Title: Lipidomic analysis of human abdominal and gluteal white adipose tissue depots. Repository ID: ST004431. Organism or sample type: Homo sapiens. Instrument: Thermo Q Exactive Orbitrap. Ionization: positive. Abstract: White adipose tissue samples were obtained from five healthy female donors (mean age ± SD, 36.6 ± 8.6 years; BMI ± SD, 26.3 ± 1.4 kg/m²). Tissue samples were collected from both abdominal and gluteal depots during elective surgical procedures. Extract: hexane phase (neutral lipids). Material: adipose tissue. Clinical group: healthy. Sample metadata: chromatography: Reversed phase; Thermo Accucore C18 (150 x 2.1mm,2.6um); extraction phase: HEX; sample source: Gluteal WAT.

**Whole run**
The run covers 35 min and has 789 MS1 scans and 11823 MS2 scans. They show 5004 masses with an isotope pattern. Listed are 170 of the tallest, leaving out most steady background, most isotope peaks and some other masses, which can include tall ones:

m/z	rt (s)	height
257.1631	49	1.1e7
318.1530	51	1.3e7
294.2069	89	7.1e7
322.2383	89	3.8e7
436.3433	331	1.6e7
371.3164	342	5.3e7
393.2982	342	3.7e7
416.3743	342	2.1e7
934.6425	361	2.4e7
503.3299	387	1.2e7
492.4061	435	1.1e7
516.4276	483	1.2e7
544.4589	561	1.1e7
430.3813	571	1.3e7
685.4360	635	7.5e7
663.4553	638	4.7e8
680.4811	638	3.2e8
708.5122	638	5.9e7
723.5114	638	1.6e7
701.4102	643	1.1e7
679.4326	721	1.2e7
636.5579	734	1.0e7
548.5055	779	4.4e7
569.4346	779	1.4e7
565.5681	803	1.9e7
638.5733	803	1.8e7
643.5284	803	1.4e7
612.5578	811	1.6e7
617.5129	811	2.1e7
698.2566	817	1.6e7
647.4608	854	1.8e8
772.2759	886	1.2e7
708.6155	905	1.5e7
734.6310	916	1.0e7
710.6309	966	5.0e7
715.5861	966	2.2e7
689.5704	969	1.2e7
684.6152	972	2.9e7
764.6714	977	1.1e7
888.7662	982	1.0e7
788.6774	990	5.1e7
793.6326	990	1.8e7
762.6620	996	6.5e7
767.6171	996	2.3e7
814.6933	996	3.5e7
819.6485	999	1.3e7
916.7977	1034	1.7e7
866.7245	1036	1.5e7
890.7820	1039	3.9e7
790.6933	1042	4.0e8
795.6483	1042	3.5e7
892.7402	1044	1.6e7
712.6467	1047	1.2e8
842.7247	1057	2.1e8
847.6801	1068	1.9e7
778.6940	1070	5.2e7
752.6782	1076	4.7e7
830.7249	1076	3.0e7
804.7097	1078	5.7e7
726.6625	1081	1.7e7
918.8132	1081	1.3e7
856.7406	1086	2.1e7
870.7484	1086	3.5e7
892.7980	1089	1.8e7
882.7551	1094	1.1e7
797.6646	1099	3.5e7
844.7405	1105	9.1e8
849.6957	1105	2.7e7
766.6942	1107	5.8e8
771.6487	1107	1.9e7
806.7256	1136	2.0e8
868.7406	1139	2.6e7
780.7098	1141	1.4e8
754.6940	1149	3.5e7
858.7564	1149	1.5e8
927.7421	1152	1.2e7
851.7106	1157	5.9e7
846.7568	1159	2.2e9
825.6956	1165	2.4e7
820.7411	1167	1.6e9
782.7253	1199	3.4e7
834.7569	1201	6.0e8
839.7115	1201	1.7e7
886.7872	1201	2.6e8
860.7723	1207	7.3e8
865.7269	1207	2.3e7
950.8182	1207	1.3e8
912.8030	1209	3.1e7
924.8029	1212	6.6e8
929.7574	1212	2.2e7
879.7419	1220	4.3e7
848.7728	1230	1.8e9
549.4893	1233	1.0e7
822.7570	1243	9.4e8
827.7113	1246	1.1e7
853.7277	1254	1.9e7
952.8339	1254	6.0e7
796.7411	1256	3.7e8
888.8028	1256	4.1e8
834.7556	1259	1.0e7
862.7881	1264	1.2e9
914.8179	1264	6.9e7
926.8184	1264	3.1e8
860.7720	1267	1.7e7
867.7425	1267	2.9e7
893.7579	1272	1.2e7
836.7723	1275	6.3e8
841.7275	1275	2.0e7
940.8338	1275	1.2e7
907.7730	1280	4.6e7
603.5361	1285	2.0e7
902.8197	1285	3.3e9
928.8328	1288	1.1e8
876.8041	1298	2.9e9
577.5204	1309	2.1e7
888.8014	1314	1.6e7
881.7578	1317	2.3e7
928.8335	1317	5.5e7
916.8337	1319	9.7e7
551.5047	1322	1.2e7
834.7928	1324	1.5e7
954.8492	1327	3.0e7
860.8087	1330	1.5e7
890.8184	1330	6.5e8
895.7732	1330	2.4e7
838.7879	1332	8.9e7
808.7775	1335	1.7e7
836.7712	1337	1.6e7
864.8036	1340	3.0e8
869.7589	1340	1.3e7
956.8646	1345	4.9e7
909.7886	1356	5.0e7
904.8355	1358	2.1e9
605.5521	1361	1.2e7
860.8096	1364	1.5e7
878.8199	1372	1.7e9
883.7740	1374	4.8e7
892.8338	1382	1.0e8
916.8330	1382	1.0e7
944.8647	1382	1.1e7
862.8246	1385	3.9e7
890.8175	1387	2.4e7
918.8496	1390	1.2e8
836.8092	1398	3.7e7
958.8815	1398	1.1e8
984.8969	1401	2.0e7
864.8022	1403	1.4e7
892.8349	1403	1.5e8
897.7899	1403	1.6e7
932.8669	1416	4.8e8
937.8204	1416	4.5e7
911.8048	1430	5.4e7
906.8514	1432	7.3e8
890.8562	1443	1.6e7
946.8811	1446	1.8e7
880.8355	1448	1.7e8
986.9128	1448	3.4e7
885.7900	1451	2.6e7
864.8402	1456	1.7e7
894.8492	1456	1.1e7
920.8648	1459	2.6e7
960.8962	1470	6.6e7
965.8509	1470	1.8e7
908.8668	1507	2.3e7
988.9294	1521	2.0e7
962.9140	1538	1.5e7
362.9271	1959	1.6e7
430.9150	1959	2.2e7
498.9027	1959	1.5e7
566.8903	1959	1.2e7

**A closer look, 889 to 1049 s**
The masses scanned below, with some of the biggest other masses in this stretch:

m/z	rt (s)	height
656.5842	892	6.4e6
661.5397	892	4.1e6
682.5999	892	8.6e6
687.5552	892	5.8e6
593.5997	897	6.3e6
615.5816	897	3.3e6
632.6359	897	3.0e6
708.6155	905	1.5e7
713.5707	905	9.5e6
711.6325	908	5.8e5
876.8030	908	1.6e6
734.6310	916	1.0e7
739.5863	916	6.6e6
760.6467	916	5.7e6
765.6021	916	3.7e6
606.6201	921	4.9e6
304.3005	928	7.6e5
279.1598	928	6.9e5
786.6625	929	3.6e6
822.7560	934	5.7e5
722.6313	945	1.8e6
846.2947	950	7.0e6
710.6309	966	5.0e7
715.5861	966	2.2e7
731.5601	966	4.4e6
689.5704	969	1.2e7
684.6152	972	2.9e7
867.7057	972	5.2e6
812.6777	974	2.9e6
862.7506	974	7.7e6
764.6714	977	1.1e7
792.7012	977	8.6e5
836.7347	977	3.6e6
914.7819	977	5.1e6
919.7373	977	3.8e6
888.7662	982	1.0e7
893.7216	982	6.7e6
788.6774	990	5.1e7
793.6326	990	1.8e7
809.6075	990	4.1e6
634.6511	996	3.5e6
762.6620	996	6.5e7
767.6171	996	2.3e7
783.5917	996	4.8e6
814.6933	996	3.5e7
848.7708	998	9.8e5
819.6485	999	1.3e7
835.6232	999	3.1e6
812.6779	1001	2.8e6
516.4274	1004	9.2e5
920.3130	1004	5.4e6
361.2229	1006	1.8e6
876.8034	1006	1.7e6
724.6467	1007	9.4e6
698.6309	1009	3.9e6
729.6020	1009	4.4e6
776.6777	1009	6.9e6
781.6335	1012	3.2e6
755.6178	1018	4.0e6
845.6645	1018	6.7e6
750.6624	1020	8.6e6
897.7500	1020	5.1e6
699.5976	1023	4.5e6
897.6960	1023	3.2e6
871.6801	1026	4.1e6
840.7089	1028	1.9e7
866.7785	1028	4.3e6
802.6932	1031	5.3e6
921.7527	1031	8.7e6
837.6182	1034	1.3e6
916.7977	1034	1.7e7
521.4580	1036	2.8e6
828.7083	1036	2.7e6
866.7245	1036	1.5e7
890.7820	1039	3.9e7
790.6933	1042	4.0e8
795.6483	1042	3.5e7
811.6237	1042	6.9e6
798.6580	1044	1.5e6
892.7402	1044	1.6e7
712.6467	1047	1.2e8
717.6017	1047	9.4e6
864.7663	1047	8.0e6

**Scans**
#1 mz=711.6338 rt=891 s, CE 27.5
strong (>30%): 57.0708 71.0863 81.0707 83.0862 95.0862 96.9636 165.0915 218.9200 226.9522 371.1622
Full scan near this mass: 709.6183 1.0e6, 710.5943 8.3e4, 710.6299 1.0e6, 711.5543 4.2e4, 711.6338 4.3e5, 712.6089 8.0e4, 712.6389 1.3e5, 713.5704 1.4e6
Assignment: Best ion formula, uncertain: C43H84NO6+.

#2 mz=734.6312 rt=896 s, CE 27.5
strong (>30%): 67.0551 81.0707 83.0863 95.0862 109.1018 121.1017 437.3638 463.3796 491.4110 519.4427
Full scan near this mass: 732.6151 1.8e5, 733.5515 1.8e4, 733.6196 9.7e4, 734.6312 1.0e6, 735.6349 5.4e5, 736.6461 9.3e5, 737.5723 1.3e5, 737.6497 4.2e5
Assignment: triacylglycerol; TG 42:3; C45H80O6; [M+NH4]+. Only the total of carbons and double bonds is known.
Annotated peaks: 519.4427 C33H59O4+; 491.4110 C31H55O4+; 463.3796 C29H51O4+; 437.3638 C27H49O4+; 109.1018 C8H13+; 95.0862 C7H11+; 83.0863 C6H11+; 81.0707 C6H9+; 67.0551 C5H7+

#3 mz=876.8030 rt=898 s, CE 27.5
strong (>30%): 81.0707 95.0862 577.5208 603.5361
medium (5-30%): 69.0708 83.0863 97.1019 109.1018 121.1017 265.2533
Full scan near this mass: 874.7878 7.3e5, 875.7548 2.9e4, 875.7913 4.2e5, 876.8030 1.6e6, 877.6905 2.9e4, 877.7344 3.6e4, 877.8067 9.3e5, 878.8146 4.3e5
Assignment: Lipid: TG 52:2 (C55H102O6, [M+NH4]+).
Annotated peaks: 603.5361 C39H71O4+; 577.5208 C37H69O4+; 265.2533 C18H33O+; 109.1018 C8H13+; 97.1019 C7H13+; 95.0862 C7H11+; 83.0863 C6H11+; 81.0707 C6H9+; 69.0708 C5H9+

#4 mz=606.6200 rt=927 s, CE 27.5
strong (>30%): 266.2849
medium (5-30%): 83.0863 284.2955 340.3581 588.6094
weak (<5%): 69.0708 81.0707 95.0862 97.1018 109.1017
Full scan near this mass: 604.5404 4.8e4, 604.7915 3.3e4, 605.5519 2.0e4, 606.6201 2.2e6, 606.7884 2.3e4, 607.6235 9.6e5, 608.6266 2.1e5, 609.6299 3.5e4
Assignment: Composition C40H80NO2+; not identified further. Class: Sphingolipids.
Annotated peaks: 588.6094 C40H78NO+ (H2O lost); 284.2955 C18H38NO+; 266.2849 C18H36N+; 97.1018 C7H13+; 83.0863 C6H11+; 69.0708 C5H9+

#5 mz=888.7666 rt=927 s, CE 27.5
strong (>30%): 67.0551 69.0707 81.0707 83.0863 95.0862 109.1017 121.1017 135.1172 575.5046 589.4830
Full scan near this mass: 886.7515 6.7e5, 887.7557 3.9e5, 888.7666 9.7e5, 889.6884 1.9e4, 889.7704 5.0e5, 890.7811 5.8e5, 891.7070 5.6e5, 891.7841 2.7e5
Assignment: Composition C55H102NO7+; not identified further. Class: Glycerolipids.
Annotated peaks: 575.5046 C37H67O4+; 109.1017 C8H13+; 95.0862 C7H11+; 83.0863 C6H11+; 81.0707 C6H9+; 69.0707 C5H9+; 67.0551 C5H7+

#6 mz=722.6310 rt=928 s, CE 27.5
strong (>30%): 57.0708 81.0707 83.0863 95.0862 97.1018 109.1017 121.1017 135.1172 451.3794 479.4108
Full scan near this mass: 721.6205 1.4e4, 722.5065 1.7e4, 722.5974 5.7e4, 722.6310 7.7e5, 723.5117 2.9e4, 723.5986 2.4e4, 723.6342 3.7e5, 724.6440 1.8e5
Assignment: triacylglycerol; TG 41:2; C44H80O6; [M+NH4]+.
Annotated peaks: 479.4108 C30H55O4+; 451.3794 C28H51O4+; 109.1017 C8H13+; 97.1018 C7H13+; 95.0862 C7H11+; 83.0863 C6H11+; 81.0707 C6H9+; 57.0708 C4H9+

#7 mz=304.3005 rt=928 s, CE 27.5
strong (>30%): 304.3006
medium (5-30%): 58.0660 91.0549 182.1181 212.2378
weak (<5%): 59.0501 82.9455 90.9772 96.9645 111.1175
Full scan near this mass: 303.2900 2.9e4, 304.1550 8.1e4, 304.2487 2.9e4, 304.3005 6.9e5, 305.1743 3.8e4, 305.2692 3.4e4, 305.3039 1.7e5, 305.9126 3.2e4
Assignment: Benzododecinium, CCCCCCCCCCCC[N+](C)(C)Cc1ccccc1 or a close isomer (C21H38N, [M]+). Class: Benzene and substituted derivatives.
Annotated peaks: 304.3006 C21H38N+ precursor; 212.2378 C14H30N+ (C7H8 lost); 111.1175 C8H15+; 91.0549 C7H7+; 58.0660 C3H8N+

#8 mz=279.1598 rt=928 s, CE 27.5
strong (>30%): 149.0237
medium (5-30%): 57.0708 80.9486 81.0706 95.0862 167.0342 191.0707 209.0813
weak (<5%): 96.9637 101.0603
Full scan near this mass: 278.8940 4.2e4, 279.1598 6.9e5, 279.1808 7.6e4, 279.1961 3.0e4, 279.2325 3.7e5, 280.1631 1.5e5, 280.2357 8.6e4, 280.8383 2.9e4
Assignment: Ion C16H23O4+, likely [M+H]+ of C16H22O4; structure open. Class: Benzene and substituted derivatives.
Annotated peaks: 209.0813 C11H13O4+ (C5H10 lost); 191.0707 C11H11O3+ (C5H12O lost); 167.0342 C8H7O4+; 149.0237 C8H5O3+; 101.0603 C5H9O2+; 95.0862 C7H11+; 81.0706 C6H9+; 57.0708 C4H9+
Chance of each structure for C16H22O4 [M+H]+: 2-O-pentan-2-yl 1-O-propyl benzene-1,2-dicarboxylate, CCCOC(=O)c1ccccc1C(=O)OC(C)CCC 6%; Dibutyl phthalate, CCCCOC(=O)c1ccccc1C(=O)OCCCC 4%; Diisobutyl phthalate, CC(C)COC(=O)c1ccccc1C(=O)OCC(C)C 3%; none of these 87%

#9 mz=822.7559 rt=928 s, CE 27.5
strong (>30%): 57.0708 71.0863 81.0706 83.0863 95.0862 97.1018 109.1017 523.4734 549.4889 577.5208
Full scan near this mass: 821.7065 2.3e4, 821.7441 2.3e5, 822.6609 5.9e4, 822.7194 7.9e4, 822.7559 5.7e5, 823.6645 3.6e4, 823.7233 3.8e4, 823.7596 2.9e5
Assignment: Level 3: TG 48:1 | C51H96O6 | [M+NH4]+.
Annotated peaks: 577.5208 C37H69O4+; 549.4889 C35H65O4+; 523.4734 C33H63O4+; 109.1017 C8H13+; 97.1018 C7H13+; 95.0862 C7H11+; 83.0863 C6H11+; 81.0706 C6H9+; 71.0863 C5H11+; 57.0708 C4H9+

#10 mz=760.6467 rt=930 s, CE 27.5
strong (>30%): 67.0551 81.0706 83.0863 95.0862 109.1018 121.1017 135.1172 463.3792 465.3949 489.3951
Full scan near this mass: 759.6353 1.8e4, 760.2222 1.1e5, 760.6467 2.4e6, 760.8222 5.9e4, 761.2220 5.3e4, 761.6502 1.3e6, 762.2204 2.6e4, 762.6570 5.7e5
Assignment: Level 3: TG 44:4 | C47H82O6 | [M+NH4]+.
Annotated peaks: 489.3951 C31H53O4+; 465.3949 C29H53O4+; 463.3792 C29H51O4+; 109.1018 C8H13+; 95.0862 C7H11+; 83.0863 C6H11+; 81.0706 C6H9+; 67.0551 C5H7+

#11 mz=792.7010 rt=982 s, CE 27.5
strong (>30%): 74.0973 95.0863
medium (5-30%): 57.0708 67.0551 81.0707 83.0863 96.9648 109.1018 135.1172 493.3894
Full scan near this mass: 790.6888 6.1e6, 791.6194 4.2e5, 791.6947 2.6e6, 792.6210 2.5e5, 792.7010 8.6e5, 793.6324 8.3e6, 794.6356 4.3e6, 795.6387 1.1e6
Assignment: Best ion formula, uncertain: C49H92NO6+. The selected precursor is its M+2 isotope peak.

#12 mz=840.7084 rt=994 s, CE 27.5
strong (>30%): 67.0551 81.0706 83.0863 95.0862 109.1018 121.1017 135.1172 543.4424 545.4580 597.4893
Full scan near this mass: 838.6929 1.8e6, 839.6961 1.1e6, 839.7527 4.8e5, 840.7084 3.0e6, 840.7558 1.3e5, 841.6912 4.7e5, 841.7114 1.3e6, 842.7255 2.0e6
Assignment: [M+NH4]+ of TG 50:6, C53H90O6 (rule-based lipid annotation).
Annotated peaks: 597.4893 C39H65O4+; 545.4580 C35H61O4+; 543.4424 C35H59O4+; 109.1018 C8H13+; 95.0862 C7H11+; 83.0863 C6H11+; 81.0706 C6H9+; 67.0551 C5H7+

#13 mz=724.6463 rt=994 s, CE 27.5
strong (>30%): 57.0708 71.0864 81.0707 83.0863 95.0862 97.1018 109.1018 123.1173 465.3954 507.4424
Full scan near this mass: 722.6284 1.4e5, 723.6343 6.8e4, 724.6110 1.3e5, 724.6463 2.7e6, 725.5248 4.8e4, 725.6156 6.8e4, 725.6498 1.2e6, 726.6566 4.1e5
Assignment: [M+NH4]+ of TG 41:1, C44H82O6 (rule-based lipid annotation).
Annotated peaks: 507.4424 C32H59O4+; 465.3954 C29H53O4+; 109.1018 C8H13+; 97.1018 C7H13+; 95.0862 C7H11+; 83.0863 C6H11+; 81.0707 C6H9+; 71.0864 C5H11+; 57.0708 C4H9+

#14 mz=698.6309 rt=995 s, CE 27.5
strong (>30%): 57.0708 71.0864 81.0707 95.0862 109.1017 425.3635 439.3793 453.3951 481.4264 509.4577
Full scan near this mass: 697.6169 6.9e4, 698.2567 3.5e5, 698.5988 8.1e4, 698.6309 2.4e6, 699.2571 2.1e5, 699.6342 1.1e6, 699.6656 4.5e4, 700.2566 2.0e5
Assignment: Composition C42H84NO6+; not identified further. Class: Glycerolipids.
Annotated peaks: 509.4577 C32H61O4+; 481.4264 C30H57O4+; 453.3951 C28H53O4+; 439.3793 C27H51O4+; 425.3635 C26H49O4+; 109.1017 C8H13+; 95.0862 C7H11+; 81.0707 C6H9+; 71.0864 C5H11+; 57.0708 C4H9+

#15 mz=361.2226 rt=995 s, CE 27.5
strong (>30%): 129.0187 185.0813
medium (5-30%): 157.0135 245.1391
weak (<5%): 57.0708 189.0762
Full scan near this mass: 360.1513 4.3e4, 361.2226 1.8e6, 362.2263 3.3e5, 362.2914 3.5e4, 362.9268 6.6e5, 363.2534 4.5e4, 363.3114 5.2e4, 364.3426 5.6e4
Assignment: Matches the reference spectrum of Tributyl citrate. Formula C18H32O7, ion [M+H]+, structure O(CCCC)C(=O)C(O)(CC(=O)OCCCC)CC(=O)OCCCC. Compound class: Carboxylic acids and derivatives.
Annotated peaks: 185.0813 C9H13O4+; 157.0135 C6H5O5+; 129.0187 C5H5O4+; 57.0708 C4H9+ from *CCCC

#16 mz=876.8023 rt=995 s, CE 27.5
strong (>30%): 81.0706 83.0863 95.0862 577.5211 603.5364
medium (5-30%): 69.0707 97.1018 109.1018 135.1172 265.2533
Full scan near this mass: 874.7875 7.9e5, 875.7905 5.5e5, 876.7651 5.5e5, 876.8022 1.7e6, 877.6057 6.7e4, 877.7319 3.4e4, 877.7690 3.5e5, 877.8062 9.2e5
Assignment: Lipid: TG 52:2 (C55H102O6, [M+NH4]+). Sum composition; the individual chains are not resolved.
Annotated peaks: 603.5364 C39H71O4+; 577.5211 C37H69O4+; 265.2533 C18H33O+; 109.1018 C8H13+; 97.1018 C7H13+; 95.0862 C7H11+; 83.0863 C6H11+; 81.0706 C6H9+; 69.0707 C5H9+

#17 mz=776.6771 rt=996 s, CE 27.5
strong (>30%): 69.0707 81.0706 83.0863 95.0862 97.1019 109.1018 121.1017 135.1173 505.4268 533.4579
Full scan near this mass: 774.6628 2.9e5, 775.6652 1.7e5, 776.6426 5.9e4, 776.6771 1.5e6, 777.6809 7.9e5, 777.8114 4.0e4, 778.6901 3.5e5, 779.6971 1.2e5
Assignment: [M+NH4]+ of TG 45:3, C48H86O6 (rule-based lipid annotation).
Annotated peaks: 533.4579 C34H61O4+; 505.4268 C32H57O4+; 109.1018 C8H13+; 97.1019 C7H13+; 95.0862 C7H11+; 83.0863 C6H11+; 81.0706 C6H9+; 69.0707 C5H9+

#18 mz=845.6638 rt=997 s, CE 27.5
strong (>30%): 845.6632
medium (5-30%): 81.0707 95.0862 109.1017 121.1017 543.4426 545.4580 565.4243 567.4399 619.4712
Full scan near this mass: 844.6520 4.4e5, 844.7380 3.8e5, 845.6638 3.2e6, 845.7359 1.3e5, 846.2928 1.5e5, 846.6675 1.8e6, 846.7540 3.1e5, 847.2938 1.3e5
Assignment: Ion C53H90NaO6+, likely [M+Na]+ of C53H90O6; structure open. Class: Glycerolipids.
Annotated peaks: 845.6632 C53H90NaO6+ precursor; 619.4712 C39H64NaO4+; 567.4399 C35H60NaO4+; 565.4243 C35H58NaO4+; 109.1017 C8H13+; 95.0862 C7H11+; 81.0707 C6H9+

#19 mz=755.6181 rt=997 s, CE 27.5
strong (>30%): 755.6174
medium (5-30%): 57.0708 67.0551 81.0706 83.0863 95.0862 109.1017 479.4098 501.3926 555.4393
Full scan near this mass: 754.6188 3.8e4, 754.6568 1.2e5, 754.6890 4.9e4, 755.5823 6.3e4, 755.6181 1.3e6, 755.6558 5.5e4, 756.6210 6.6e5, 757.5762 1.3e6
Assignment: Best ion formula, uncertain: C46H84NaO6+.
Annotated peaks: 755.6174 C46H84NaO6+ precursor; 501.3926 C30H54NaO4+; 479.4098 C28H56NaO4+; 109.1017 C8H13+; 95.0862 C7H11+; 83.0863 C6H11+; 81.0706 C6H9+; 67.0551 C5H7+; 57.0708 C4H9+

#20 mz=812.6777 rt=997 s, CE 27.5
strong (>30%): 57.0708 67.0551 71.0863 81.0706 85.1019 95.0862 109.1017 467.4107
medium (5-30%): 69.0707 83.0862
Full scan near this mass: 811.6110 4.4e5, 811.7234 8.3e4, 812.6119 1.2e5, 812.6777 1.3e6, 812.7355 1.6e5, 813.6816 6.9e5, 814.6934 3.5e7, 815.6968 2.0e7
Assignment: Ion C51H90NO6+, likely [M+NH4]+ of C51H86O6; structure open. Class: Glycerolipids.
Annotated peaks: 467.4107 C29H55O4+; 109.1017 C8H13+; 95.0862 C7H11+; 85.1019 C6H13+; 83.0862 C6H11+; 81.0706 C6H9+; 71.0863 C5H11+; 69.0707 C5H9+; 67.0551 C5H7+; 57.0708 C4H9+

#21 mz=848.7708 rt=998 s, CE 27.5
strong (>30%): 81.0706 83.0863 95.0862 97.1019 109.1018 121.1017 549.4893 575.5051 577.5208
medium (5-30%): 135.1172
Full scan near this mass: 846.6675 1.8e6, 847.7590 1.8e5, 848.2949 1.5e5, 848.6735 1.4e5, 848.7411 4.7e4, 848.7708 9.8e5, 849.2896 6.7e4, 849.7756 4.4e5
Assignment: triacylglycerol; TG 50:2; C53H98O6; [M+NH4]+.
Annotated peaks: 577.5208 C37H69O4+; 575.5051 C37H67O4+; 549.4893 C35H65O4+; 109.1018 C8H13+; 97.1019 C7H13+; 95.0862 C7H11+; 83.0863 C6H11+; 81.0706 C6H9+

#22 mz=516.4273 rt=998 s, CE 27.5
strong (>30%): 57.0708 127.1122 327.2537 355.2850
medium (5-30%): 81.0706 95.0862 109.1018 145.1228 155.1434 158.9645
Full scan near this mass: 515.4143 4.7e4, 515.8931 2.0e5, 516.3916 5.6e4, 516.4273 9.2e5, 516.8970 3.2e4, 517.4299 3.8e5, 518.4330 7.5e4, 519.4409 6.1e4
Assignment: Ion C29H58NO6+, likely [M+NH4]+ of C29H54O6; structure open. Class: Glycerolipids.
Annotated peaks: 355.2850 C21H39O4+; 327.2537 C19H35O4+; 155.1434 C10H19O+; 145.1228 C8H17O2+; 127.1122 C8H15O+; 109.1018 C8H13+; 95.0862 C7H11+; 81.0706 C6H9+; 57.0708 C4H9+

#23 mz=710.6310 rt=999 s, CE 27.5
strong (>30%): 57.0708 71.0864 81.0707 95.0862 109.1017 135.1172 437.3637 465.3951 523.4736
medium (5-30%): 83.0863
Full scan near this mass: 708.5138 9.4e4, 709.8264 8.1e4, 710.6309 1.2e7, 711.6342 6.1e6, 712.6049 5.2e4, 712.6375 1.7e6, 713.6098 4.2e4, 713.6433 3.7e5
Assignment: Lipid: TG 40:1 (C43H80O6, [M+NH4]+).
Annotated peaks: 523.4736 C33H63O4+; 465.3951 C29H53O4+; 437.3637 C27H49O4+; 109.1017 C8H13+; 95.0862 C7H11+; 83.0863 C6H11+; 81.0707 C6H9+; 71.0864 C5H11+; 57.0708 C4H9+

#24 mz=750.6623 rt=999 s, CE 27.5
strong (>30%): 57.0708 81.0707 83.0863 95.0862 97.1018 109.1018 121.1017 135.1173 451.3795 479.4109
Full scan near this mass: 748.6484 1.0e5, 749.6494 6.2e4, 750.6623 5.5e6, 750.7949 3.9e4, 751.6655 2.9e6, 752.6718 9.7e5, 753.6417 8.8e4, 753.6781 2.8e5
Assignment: triacylglycerol; TG 43:2; C46H84O6; [M+NH4]+. Only the total of carbons and double bonds is known.
Annotated peaks: 479.4109 C30H55O4+; 451.3795 C28H51O4+; 109.1018 C8H13+; 97.1018 C7H13+; 95.0862 C7H11+; 83.0863 C6H11+; 81.0707 C6H9+; 57.0708 C4H9+

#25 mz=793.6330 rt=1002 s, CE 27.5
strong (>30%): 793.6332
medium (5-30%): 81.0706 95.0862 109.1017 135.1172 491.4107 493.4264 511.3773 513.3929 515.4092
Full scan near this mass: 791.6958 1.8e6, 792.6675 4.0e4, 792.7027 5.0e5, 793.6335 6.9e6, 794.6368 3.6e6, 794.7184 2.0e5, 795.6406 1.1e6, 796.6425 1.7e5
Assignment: Best ion formula, uncertain: C49H86NaO6+.
Annotated peaks: 793.6332 C49H86NaO6+ precursor; 515.4092 C31H56NaO4+; 513.3929 C31H54NaO4+; 511.3773 C31H52NaO4+; 109.1017 C8H13+; 95.0862 C7H11+; 81.0706 C6H9+

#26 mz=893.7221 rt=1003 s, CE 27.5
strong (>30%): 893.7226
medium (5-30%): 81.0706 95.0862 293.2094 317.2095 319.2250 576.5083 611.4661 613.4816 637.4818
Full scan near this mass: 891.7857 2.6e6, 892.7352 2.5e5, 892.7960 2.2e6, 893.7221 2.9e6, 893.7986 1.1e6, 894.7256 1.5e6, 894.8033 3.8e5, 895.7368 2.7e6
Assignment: Best ion formula, uncertain: C55H98NaO7+.
Annotated peaks: 893.7226 C55H98NaO7+ precursor; 637.4818 C39H66NaO5+; 613.4816 C37H66NaO5+; 611.4661 C37H64NaO5+; 319.2250 C18H32NaO3+; 317.2095 C18H30NaO3+; 293.2094 C16H30NaO3+; 95.0862 C7H11+; 81.0706 C6H9+

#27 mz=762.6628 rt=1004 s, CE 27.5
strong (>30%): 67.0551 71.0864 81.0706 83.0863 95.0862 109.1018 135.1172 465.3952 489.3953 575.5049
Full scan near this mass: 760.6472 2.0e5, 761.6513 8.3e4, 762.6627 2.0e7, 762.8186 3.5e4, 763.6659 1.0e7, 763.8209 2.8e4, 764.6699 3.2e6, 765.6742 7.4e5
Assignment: [M+NH4]+ of TG 44:3, C47H84O6 (rule-based lipid annotation). Only the total of carbons and double bonds is known.
Annotated peaks: 575.5049 C37H67O4+; 489.3953 C31H53O4+; 465.3952 C29H53O4+; 109.1018 C8H13+; 95.0862 C7H11+; 83.0863 C6H11+; 81.0706 C6H9+; 71.0864 C5H11+; 67.0551 C5H7+

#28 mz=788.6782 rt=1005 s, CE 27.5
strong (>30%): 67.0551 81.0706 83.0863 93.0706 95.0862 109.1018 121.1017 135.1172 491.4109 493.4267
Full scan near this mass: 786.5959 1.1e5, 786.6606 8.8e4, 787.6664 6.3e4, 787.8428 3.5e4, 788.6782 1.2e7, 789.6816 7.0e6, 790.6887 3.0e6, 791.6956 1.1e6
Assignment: Comes out with scan 25, and together they fit one molecule, C49H86O6, as [M+Na]+ there and [M+NH4]+ here. Lipid: TG 46:4 (C49H86O6, [M+NH4]+).
Annotated peaks: 493.4267 C31H57O4+; 491.4109 C31H55O4+; 109.1018 C8H13+; 95.0862 C7H11+; 93.0706 C7H9+; 83.0863 C6H11+; 81.0706 C6H9+; 67.0551 C5H7+

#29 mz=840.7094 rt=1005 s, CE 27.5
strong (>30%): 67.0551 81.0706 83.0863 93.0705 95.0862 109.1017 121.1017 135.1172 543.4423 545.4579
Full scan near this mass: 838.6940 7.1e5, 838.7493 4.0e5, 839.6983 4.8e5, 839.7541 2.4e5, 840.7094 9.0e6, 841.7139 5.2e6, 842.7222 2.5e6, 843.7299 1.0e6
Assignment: [M+NH4]+ of TG 50:6, C53H90O6 (rule-based lipid annotation).
Annotated peaks: 545.4579 C35H61O4+; 543.4423 C35H59O4+; 109.1017 C8H13+; 95.0862 C7H11+; 93.0705 C7H9+; 83.0863 C6H11+; 81.0706 C6H9+; 67.0551 C5H7+

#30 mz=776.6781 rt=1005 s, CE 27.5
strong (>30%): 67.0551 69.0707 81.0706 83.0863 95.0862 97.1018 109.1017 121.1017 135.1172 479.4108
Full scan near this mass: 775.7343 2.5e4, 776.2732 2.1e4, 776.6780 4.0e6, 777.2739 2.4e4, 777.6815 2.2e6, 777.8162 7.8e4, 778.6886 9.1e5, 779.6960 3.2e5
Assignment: Lipid: TG 45:3 (C48H86O6, [M+NH4]+).
Annotated peaks: 479.4108 C30H55O4+; 109.1017 C8H13+; 97.1018 C7H13+; 95.0862 C7H11+; 83.0863 C6H11+; 81.0706 C6H9+; 69.0707 C5H9+; 67.0551 C5H7+

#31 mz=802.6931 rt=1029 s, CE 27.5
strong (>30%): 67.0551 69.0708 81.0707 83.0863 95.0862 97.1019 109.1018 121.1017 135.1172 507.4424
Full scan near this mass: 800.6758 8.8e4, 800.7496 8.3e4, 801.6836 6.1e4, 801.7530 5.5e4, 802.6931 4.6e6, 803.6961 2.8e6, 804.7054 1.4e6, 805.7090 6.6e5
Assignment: [M+NH4]+ of TG 47:4, C50H88O6 (rule-based lipid annotation).
Annotated peaks: 507.4424 C32H59O4+; 109.1018 C8H13+; 97.1019 C7H13+; 95.0862 C7H11+; 83.0863 C6H11+; 81.0707 C6H9+; 69.0708 C5H9+; 67.0551 C5H7+

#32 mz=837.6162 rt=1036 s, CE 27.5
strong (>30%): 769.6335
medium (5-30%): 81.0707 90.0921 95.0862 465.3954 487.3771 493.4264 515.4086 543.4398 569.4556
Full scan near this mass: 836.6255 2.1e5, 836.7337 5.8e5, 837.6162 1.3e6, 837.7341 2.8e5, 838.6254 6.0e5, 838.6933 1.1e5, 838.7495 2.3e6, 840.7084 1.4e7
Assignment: Fragments with one fitting formula: 95.0862 C7H11+, 90.0921 C4H12NO+, 81.0707 C6H9+.

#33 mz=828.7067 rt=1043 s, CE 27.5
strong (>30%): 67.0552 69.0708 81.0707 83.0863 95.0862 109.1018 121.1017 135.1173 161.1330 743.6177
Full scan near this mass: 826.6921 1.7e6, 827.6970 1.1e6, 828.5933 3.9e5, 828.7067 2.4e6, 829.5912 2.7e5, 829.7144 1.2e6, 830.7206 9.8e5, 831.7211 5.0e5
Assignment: Ion C52H94NO6+, likely [M+NH4]+ of C52H90O6; structure open. Class: Glycerolipids.
Annotated peaks: 161.1330 C12H17+; 109.1018 C8H13+; 95.0862 C7H11+; 83.0863 C6H11+; 81.0707 C6H9+; 69.0708 C5H9+; 67.0552 C5H7+

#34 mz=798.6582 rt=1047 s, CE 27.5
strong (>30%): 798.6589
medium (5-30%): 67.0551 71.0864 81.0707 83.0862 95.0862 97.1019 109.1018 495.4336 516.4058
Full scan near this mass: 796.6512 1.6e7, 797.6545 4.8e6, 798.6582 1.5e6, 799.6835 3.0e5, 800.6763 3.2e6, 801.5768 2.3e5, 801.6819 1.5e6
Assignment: Fragments with one fitting formula: 109.1018 C8H13+, 97.1019 C7H13+, 95.0862 C7H11+, 83.0862 C6H11+, 81.0707 C6H9+, 71.0864 C5H11+, 67.0551 C5H7+.

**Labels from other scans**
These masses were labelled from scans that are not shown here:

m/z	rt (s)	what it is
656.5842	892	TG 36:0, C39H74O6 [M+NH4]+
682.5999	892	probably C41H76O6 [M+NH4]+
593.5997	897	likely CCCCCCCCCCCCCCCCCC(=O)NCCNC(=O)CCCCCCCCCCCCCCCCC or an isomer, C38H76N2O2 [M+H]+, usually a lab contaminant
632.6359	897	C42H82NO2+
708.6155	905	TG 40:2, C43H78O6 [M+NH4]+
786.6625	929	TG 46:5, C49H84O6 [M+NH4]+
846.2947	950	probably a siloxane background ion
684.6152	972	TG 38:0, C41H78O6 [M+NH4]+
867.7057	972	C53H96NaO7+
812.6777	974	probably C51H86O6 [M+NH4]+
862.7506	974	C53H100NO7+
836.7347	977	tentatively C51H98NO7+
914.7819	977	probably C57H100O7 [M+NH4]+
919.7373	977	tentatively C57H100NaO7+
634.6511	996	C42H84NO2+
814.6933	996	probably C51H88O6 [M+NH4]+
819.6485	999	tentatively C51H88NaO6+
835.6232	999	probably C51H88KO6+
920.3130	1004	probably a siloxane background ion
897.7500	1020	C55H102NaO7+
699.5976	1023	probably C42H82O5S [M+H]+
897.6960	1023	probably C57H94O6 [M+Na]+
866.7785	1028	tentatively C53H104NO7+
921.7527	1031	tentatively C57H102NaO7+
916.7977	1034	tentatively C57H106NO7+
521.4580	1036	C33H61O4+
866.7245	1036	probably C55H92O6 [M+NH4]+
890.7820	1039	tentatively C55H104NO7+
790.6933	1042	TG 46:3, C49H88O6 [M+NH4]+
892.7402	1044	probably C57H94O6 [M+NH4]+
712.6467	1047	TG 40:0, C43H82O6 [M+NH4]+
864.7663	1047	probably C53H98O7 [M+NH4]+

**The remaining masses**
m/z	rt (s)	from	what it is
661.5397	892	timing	probably [M+Na]+ of the molecule that gives 656.5842 (TG 36:0)
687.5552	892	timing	probably [M+Na]+ of the molecule that gives 682.5999 (C41H76O6)
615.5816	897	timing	probably [M+Na]+ of the molecule that gives 593.5997 (C38H76N2O2), usually a lab contaminant
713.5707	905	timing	probably [M+Na]+ of the molecule that gives 708.6155 (TG 40:2)
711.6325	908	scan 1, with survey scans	probably an isotope peak of 708.6155
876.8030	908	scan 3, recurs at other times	TG 52:2, C55H102O6 [M+NH4]+ (perhaps background, or a peak's tail)
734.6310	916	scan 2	TG 42:3, C45H80O6 [M+NH4]+
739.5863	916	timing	probably [M+Na]+ of the molecule that gives 734.6310 (TG 42:3)
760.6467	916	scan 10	TG 44:4, C47H82O6 [M+NH4]+
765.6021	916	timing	probably [M+Na]+ of the molecule that gives 760.6467 (TG 44:4)
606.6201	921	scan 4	C40H80NO2+
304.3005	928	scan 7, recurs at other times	Benzododecinium or an isomer, C21H38N [M]+, usually a lab contaminant (perhaps background, or a peak's tail)
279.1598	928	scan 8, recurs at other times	probably C16H22O4 [M+H]+ (perhaps background, or a peak's tail)
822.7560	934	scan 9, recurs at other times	TG 48:1, C51H96O6 [M+NH4]+ (perhaps background, or a peak's tail)
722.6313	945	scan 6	TG 41:2, C44H80O6 [M+NH4]+
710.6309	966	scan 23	TG 40:1, C43H80O6 [M+NH4]+
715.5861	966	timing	probably [M+Na]+ of the molecule that gives 710.6309 (TG 40:1)
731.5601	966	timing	probably [M+K]+ of the molecule that gives 710.6309 (TG 40:1)
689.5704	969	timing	probably [M+Na]+ of the molecule that gives 684.6152 (TG 38:0)
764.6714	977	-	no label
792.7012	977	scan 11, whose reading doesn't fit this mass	no label
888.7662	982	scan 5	C55H102NO7+
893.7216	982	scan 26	tentatively C55H98NaO7+
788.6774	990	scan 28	TG 46:4, C49H86O6 [M+NH4]+
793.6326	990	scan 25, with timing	probably [M+Na]+ of the molecule that gives 788.6774 (TG 46:4)
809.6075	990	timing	probably [M+K]+ of the molecule that gives 788.6774 (TG 46:4)
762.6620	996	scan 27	TG 44:3, C47H84O6 [M+NH4]+
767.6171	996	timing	probably [M+Na]+ of the molecule that gives 762.6620 (TG 44:3)
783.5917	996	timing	probably [M+K]+ of the molecule that gives 762.6620 (TG 44:3)
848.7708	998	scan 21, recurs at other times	TG 50:2, C53H98O6 [M+NH4]+ (perhaps background, or a peak's tail)
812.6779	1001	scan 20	probably C51H86O6 [M+NH4]+
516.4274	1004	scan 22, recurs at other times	probably C29H54O6 [M+NH4]+ (perhaps background, or a peak's tail)
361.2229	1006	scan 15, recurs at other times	putatively Tributyl citrate, C18H32O7 [M+H]+, usually a lab contaminant (perhaps background, or a peak's tail)
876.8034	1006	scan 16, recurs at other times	TG 52:2, C55H102O6 [M+NH4]+ (perhaps background, or a peak's tail)
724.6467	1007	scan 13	TG 41:1, C44H82O6 [M+NH4]+
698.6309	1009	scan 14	C42H84NO6+
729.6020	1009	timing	probably [M+Na]+ of the molecule that gives 724.6467 (TG 41:1)
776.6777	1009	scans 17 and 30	TG 45:3, C48H86O6 [M+NH4]+
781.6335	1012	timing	probably [M+Na]+ of the molecule that gives 776.6777 (TG 45:3)
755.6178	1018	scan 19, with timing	probably [M+Na]+ of the molecule that gives 750.6624 (TG 43:2)
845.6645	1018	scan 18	probably C53H90O6 [M+Na]+
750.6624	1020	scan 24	TG 43:2, C46H84O6 [M+NH4]+
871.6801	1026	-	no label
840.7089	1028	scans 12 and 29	TG 50:6, C53H90O6 [M+NH4]+
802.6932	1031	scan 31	TG 47:4, C50H88O6 [M+NH4]+
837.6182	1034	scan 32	no label
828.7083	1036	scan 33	probably C52H90O6 [M+NH4]+
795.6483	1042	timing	probably [M+Na]+ of the molecule that gives 790.6933 (TG 46:3)
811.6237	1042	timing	probably [M+K]+ of the molecule that gives 790.6933 (TG 46:3)
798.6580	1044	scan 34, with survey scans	probably an isotope peak of 795.6483
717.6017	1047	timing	probably [M+Na]+ of the molecule that gives 712.6467 (TG 40:0)

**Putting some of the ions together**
- At 892 s, 2 masses probably come from one molecule, TG 36:0 (C39H74O6): 656.5842 [M+NH4]+ and 661.5397 [M+Na]+.
- At 892 s, 2 masses probably come from one molecule, C41H76O6: 682.5999 [M+NH4]+ and 687.5552 [M+Na]+.
- At 897 s, 2 masses probably come from one molecule, likely CCCCCCCCCCCCCCCCCC(=O)NCCNC(=O)CCCCCCCCCCCCCCCCC or an isomer (C38H76N2O2), usually a lab contaminant: 593.5997 [M+H]+ and 615.5816 [M+Na]+.
- At 905 s, 2 masses probably come from one molecule, TG 40:2 (C43H78O6): 708.6155 [M+NH4]+ and 713.5707 [M+Na]+.
- At 916 s, 2 masses probably come from one molecule, TG 42:3 (C45H80O6): 734.6310 [M+NH4]+ and 739.5863 [M+Na]+.
- At 916 s, 2 masses probably come from one molecule, TG 44:4 (C47H82O6): 760.6467 [M+NH4]+ and 765.6021 [M+Na]+.
- At 966 s, 3 masses probably come from one molecule, TG 40:1 (C43H80O6): 710.6309 [M+NH4]+, 715.5861 [M+Na]+ and 731.5601 [M+K]+.
- At 972 s, 2 masses probably come from one molecule, TG 38:0 (C41H78O6): 684.6152 [M+NH4]+ and 689.5704 [M+Na]+.
- At 990 s, 3 masses probably come from one molecule, TG 46:4 (C49H86O6): 788.6774 [M+NH4]+, 793.6326 [M+Na]+ and 809.6075 [M+K]+.
- At 996 s, 3 masses probably come from one molecule, TG 44:3 (C47H84O6): 762.6620 [M+NH4]+, 767.6171 [M+Na]+ and 783.5917 [M+K]+.
- At 1007 s, 2 masses probably come from one molecule, TG 41:1 (C44H82O6): 724.6467 [M+NH4]+ and 729.6020 [M+Na]+.
- At 1009 s, 2 masses probably come from one molecule, TG 45:3 (C48H86O6): 776.6777 [M+NH4]+ and 781.6335 [M+Na]+.
- At 1020 s, 2 masses probably come from one molecule, TG 43:2 (C46H84O6): 750.6624 [M+NH4]+ and 755.6178 [M+Na]+.
- At 1042 s, 3 masses probably come from one molecule, TG 46:3 (C49H88O6): 790.6933 [M+NH4]+, 795.6483 [M+Na]+ and 811.6237 [M+K]+.
- At 1047 s, 2 masses probably come from one molecule, TG 40:0 (C43H82O6): 712.6467 [M+NH4]+ and 717.6017 [M+Na]+.